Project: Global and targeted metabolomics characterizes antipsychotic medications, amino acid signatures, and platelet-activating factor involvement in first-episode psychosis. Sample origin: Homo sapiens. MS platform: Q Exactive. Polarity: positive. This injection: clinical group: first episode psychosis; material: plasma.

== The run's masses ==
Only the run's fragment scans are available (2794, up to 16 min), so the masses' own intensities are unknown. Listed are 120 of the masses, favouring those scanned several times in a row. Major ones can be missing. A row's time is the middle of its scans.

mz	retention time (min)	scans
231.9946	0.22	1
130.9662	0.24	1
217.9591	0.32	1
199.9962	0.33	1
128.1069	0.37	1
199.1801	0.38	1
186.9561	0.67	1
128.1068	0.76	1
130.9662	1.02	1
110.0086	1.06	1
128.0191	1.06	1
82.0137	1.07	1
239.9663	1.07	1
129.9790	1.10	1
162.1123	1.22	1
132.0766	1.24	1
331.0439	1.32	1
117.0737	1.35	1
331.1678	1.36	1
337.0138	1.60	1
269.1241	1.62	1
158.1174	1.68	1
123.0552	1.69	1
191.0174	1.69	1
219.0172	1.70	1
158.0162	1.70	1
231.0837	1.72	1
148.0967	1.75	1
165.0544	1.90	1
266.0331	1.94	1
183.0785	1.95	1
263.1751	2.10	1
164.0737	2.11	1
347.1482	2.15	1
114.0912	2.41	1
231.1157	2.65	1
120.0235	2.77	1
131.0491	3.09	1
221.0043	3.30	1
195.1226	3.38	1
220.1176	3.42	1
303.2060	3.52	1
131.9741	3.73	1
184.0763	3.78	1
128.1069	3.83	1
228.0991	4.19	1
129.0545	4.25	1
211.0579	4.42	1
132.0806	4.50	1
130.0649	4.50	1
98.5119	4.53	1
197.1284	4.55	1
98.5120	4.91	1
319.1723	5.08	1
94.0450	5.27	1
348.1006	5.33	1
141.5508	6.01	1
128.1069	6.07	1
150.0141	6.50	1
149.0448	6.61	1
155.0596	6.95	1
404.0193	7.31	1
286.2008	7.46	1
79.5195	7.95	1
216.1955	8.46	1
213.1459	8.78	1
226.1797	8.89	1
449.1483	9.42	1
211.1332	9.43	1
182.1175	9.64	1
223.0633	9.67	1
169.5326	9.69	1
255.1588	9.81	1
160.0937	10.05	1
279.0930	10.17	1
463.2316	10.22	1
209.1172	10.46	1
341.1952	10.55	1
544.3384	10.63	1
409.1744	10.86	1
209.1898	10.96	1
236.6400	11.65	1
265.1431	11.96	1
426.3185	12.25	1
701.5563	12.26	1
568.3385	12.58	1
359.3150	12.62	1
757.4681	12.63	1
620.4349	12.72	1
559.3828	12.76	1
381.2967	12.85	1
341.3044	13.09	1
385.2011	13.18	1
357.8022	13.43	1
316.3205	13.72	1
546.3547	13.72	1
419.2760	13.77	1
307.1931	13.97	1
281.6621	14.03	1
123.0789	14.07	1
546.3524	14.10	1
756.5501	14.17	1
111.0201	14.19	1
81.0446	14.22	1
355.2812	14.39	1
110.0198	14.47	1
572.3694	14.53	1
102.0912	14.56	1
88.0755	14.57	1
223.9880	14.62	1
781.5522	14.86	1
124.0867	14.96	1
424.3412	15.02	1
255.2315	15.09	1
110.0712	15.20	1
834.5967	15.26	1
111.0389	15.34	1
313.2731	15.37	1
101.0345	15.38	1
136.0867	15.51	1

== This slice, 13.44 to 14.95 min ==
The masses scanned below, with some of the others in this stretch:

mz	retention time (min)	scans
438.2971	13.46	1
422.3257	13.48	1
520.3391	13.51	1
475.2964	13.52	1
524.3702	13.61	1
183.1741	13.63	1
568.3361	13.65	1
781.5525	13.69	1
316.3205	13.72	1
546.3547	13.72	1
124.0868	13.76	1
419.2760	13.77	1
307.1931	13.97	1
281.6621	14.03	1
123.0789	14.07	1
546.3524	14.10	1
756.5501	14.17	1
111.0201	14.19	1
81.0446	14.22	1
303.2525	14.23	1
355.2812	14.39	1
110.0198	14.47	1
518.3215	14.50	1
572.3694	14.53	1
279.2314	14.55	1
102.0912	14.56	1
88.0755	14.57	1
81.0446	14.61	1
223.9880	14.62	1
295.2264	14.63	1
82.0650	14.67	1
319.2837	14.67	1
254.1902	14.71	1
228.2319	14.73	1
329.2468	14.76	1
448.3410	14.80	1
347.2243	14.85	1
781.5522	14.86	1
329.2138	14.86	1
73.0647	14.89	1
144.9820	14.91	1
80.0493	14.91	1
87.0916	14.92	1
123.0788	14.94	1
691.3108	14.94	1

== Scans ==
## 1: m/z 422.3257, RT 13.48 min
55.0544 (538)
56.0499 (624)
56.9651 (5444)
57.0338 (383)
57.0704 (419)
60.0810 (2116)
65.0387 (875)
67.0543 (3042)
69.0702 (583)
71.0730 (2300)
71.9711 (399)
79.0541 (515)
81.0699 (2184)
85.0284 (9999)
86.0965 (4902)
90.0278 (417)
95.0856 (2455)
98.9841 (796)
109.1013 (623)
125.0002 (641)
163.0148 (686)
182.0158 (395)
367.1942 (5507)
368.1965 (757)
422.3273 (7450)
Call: Ion formula C25H44NO4+; adduct and structure open. Estimated probability 1.00. Class: Fatty Acyls.
Peak formulas, by exact mass: 55.0544 = C4H7+; 56.0499 = C3H6N+; 57.0704 = C4H9+; 60.0810 = C3H10N+; 65.0387 = C5H5+; 67.0543 = C5H7+; 69.0702 = C5H9+; 79.0541 = C6H7+; 81.0699 = C6H9+; 85.0284 = C4H5O2+; 86.0965 = C5H12N+; 95.0856 = C7H11+; 109.1013 = C8H13+; 422.3273 = C25H44NO4+ (precursor)

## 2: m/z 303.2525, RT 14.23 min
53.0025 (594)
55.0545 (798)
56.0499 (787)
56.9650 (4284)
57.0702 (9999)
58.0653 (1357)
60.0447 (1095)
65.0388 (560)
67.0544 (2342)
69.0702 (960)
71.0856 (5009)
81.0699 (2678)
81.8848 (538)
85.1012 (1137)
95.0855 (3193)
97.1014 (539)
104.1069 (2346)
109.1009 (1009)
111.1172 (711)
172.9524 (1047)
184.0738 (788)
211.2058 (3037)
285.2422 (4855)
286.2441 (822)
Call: Likely formula C17H34O4 ([M+H]+, ion C17H35O4+). Estimated probability 1.00. Class: Glycerolipids.
Peak formulas, by exact mass: 53.0025 = C3HO+; 55.0545 = C4H7+; 57.0702 = C4H9+; 65.0388 = C5H5+; 67.0544 = C5H7+; 69.0702 = C5H9+; 71.0856 = C5H11+; 81.0699 = C6H9+; 85.1012 = C6H13+; 95.0855 = C7H11+; 97.1014 = C7H13+; 109.1009 = C8H13+; 111.1172 = C8H15+; 211.2058 = C14H27O+; 285.2422 = C17H33O3+

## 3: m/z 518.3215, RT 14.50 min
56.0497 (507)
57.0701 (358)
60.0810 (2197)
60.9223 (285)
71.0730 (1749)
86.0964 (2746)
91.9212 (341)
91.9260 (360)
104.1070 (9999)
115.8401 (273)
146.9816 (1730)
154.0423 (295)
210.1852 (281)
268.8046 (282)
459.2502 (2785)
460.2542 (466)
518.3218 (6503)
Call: Tentative: LPC 16:0 (C24H50NO7P, [M+Na]+). Class: lysophosphatidylcholine.
Peak formulas, by exact mass: 57.0701 = C4H9+; 60.0810 = C3H10N+; 86.0964 = C5H12N+; 104.1070 = C5H14NO+; 146.9816 = C2H5NaO4P+; 518.3218 = C24H50NNaO7P+ (precursor)

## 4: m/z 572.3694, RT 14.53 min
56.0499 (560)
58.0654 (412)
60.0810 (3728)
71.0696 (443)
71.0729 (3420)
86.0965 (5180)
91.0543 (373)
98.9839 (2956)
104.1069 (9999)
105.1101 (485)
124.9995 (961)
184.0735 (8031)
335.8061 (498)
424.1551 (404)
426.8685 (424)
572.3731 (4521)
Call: Level 3: LPC 22:4 | C30H54NO7P | [M+H]+.
Peak formulas, by exact mass: 56.0499 = C3H6N+; 58.0654 = C3H8N+; 60.0810 = C3H10N+; 86.0965 = C5H12N+; 98.9839 = H4O4P+; 104.1069 = C5H14NO+; 124.9995 = C2H6O4P+; 184.0735 = C5H15NO4P+; 572.3731 = C30H55NO7P+ (precursor)

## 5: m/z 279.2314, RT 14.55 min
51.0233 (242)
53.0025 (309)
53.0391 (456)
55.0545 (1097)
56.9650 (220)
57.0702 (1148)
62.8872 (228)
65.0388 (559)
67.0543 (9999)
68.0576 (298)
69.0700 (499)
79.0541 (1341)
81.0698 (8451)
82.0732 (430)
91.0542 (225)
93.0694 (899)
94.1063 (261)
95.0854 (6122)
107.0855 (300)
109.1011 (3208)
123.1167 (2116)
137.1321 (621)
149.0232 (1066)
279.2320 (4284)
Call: Ion formula C18H31O2+; adduct and structure open. Estimated probability 1.00. Class: Fatty Acyls.
Peak formulas, by exact mass: 53.0391 = C4H5+; 55.0545 = C4H7+; 57.0702 = C4H9+; 65.0388 = C5H5+; 67.0543 = C5H7+; 69.0700 = C5H9+; 79.0541 = C6H7+; 81.0698 = C6H9+; 93.0694 = C7H9+; 95.0854 = C7H11+; 109.1011 = C8H13+; 123.1167 = C9H15+; 137.1321 = C10H17+; 279.2320 = C18H31O2+ (precursor)

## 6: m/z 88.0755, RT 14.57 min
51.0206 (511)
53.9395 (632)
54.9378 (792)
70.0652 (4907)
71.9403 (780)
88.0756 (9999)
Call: Likely formula C4H9NO ([M+H]+, ion C4H10NO+). Estimated probability 0.96.
Peak formulas, by exact mass: 70.0652 = C4H8N+; 88.0756 = C4H10NO+ (precursor)
Candidates for C4H9NO [M+H]+, with the chance of each: 0.25 Morpholine, C1COCCN1; 0.08 2-(1-Aziridinyl)ethanol, OCCN1CC1; 0.03 3-aminobutan-2-one, CC(=O)C(C)N; 0.64 other

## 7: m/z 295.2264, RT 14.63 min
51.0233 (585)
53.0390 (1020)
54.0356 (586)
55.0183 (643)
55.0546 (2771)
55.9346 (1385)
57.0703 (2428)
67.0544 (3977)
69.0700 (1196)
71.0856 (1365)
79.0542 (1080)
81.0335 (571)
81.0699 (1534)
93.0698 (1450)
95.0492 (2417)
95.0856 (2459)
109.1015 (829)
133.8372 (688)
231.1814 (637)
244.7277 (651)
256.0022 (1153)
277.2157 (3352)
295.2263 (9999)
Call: Ion formula C18H31O3+; adduct and structure open. Estimated probability 0.99.
Peak formulas, by exact mass: 51.0233 = C4H3+; 53.0390 = C4H5+; 55.0183 = C3H3O+; 55.0546 = C4H7+; 57.0703 = C4H9+; 67.0544 = C5H7+; 69.0700 = C5H9+; 71.0856 = C5H11+; 79.0542 = C6H7+; 81.0335 = C5H5O+; 81.0699 = C6H9+; 93.0698 = C7H9+; 95.0492 = C6H7O+; 95.0856 = C7H11+; 109.1015 = C8H13+; 277.2157 = C18H29O2+; 295.2263 = C18H31O3+ (precursor)

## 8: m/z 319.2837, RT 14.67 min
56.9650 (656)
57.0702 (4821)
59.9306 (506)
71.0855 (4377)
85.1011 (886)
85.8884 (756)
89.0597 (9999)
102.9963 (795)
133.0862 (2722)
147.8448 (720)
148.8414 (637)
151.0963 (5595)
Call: Neutral formula C18H38O4 ([M+H]+); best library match Triethylene Glycol Monododecyl Ether, SMILES CCCCCCCCCCCCOCCOCCOCCO. The spectrum does not place double bonds or branches.
Peak formulas, by exact mass: 57.0702 = C4H9+; 71.0855 = C5H11+; 85.1011 = C6H13+; 151.0963 = C6H15O4+

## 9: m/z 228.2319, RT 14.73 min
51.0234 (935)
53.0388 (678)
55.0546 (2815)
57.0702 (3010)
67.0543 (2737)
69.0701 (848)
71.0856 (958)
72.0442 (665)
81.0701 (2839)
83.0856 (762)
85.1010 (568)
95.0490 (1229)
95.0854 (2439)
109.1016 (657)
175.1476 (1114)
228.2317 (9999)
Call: Likely formula C14H29NO ([M+H]+, ion C14H30NO+). Estimated probability 0.84.
Peak formulas, by exact mass: 51.0234 = C4H3+; 53.0388 = C4H5+; 55.0546 = C4H7+; 57.0702 = C4H9+; 67.0543 = C5H7+; 69.0701 = C5H9+; 71.0856 = C5H11+; 72.0442 = C3H6NO+; 81.0701 = C6H9+; 83.0856 = C6H11+; 85.1010 = C6H13+; 95.0854 = C7H11+; 109.1016 = C8H13+; 228.2317 = C14H30NO+ (precursor)
Candidates for C14H29NO [M+H]+, with the chance of each: 0.06 14-aminotetradecan-2-one, CC(=O)CCCCCCCCCCCCN; 0.04 Tetradecanamide, CCCCCCCCCCCCCC(N)=O; 0.90 other

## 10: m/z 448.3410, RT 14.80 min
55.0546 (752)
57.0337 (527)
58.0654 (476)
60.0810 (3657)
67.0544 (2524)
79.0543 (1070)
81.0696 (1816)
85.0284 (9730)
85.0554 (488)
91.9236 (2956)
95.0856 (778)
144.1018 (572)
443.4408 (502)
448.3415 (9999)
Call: Ion formula C27H46NO4+; adduct and structure open. Estimated probability 1.00. Class: Fatty Acyls.
Peak formulas, by exact mass: 55.0546 = C4H7+; 57.0337 = C3H5O+; 58.0654 = C3H8N+; 60.0810 = C3H10N+; 67.0544 = C5H7+; 79.0543 = C6H7+; 81.0696 = C6H9+; 85.0284 = C4H5O2+; 95.0856 = C7H11+; 144.1018 = C7H14NO2+; 448.3415 = C27H46NO4+ (precursor)

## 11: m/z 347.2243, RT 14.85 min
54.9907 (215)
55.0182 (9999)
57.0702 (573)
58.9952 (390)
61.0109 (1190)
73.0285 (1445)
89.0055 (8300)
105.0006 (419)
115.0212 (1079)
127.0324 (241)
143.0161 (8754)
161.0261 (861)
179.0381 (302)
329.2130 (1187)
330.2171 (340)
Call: [M+H]+ of C18H34O4S; a weak lead is 3-(3-dodecoxy-3-oxopropyl)sulfanylpropanoic acid, CCCCCCCCCCCCOC(=O)CCSCCC(=O)O or something close to it. Estimated probability 0.66. Class: Carboxylic acids and derivatives.
Peak formulas, by exact mass: 55.0182 = C3H3O+; 57.0702 = C4H9+; 61.0109 = C2H5S+; 73.0285 = C3H5O2+; 89.0055 = C3H5OS+; 105.0006 = C3H5O2S+; 115.0212 = C5H7OS+; 143.0161 = C6H7O2S+; 161.0261 = C6H9O3S+; 329.2130 = C18H33O3S+

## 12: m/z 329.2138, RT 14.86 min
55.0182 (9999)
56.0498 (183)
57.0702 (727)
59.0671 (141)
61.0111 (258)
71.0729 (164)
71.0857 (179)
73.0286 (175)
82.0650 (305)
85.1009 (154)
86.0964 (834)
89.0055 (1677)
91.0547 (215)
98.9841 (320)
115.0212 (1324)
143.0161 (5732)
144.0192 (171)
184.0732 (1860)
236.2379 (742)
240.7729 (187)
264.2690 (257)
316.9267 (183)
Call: Comes out with scan 11, and together they fit one molecule, C18H34O4S, as [M+H]+ there and [M+H-H2O]+ here. The ion is then C18H33O3S+.
Peak formulas, by exact mass: 55.0182 = C3H3O+; 57.0702 = C4H9+; 89.0055 = C3H5OS+; 115.0212 = C5H7OS+; 143.0161 = C6H7O2S+

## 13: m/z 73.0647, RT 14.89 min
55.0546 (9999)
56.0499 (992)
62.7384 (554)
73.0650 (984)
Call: Likely formula C4H8O ([M+H]+, ion C4H9O+). Estimated probability 0.97.
Peak formulas, by exact mass: 55.0546 = C4H7+; 73.0650 = C4H9O+ (precursor)
Candidates for C4H8O [M+H]+, with the chance of each: 0.23 Butanone, CCC(C)=O; 0.13 2-methylpropanal, CC(C)C=O; 0.07 Tetrahydrofuran, C1CCOC1; 0.06 3-Buten-1-ol, C=CCCO; 0.03 Cyclobutanol, OC1CCC1; 0.48 other

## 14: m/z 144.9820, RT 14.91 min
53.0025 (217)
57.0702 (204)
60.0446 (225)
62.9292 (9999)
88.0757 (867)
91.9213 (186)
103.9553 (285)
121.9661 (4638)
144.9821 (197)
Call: Reads as inorganic or metal-containing ion. Estimated probability 0.80.

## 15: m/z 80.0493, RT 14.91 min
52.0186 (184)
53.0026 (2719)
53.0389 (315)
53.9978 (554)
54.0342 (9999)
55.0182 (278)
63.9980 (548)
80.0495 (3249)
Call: Ion formula C5H6N+; adduct and structure open. Estimated probability 0.99.
Peak formulas, by exact mass: 54.0342 = C3H4N+; 80.0495 = C5H6N+ (precursor)

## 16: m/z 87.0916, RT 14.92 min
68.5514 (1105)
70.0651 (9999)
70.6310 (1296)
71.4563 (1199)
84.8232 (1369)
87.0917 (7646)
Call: Likely formula C4H10N2 ([M+H]+, ion C4H11N2+). A better scan would help confirm this. Estimated probability 0.81.
Peak formulas, by exact mass: 70.0651 = C4H8N+; 87.0917 = C4H11N2+ (precursor)

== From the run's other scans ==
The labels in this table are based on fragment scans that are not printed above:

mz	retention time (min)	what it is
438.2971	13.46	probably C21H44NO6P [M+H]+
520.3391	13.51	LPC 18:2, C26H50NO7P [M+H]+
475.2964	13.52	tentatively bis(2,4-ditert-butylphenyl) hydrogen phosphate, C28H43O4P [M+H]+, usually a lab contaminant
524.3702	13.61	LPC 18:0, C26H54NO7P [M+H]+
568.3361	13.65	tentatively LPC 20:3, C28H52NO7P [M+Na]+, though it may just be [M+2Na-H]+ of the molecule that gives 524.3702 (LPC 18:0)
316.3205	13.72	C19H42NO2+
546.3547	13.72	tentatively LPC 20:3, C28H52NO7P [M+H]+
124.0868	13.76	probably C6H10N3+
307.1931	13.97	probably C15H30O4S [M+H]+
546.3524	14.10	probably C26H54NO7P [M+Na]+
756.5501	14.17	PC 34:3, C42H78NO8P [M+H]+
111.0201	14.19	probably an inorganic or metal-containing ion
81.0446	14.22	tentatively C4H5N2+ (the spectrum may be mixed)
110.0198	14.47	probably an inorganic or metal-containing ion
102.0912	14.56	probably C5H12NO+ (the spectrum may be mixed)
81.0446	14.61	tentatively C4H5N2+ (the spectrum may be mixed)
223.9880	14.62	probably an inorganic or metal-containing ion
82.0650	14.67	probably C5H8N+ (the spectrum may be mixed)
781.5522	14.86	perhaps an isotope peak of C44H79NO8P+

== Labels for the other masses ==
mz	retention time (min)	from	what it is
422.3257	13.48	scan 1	C25H44NO4+
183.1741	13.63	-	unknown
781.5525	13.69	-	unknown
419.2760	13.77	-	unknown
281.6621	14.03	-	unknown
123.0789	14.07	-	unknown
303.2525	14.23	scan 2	probably C17H34O4 [M+H]+
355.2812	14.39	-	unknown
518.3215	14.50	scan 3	tentatively LPC 16:0 or an isomer, C24H50NO7P [M+Na]+
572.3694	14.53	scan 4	LPC 22:4, C30H54NO7P [M+H]+
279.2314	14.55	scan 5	C18H31O2+
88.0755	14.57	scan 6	probably C4H9NO [M+H]+
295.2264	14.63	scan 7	C18H31O3+
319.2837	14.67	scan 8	putatively Triethylene Glycol Monododecyl Ether or an isomer, C18H38O4 [M+H]+, usually a lab contaminant
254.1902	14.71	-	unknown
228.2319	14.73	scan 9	probably C14H29NO [M+H]+
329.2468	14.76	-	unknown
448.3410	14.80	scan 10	C27H46NO4+
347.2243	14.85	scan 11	tentatively 3-(3-dodecoxy-3-oxopropyl)sulfanylpropanoic acid or an isomer, C18H34O4S [M+H]+, usually a lab contaminant
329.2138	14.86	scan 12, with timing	probably [M+H-H2O]+ of the molecule that gives 347.2243 (C18H34O4S), usually a lab contaminant
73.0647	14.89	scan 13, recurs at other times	probably C4H8O [M+H]+ (perhaps background, or a peak's tail)
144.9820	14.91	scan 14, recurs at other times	probably an inorganic or metal-containing ion (perhaps background, or a peak's tail)
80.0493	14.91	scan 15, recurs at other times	C5H6N+ (perhaps background, or a peak's tail)
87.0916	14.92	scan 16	probably C4H10N2 [M+H]+
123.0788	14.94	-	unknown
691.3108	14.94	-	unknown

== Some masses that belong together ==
- At 14.85 min, 2 masses probably come from one molecule, tentatively 3-(3-dodecoxy-3-oxopropyl)sulfanylpropanoic acid or an isomer (C18H34O4S), usually a lab contaminant: 347.2243 [M+H]+ and 329.2138 [M+H-H2O]+.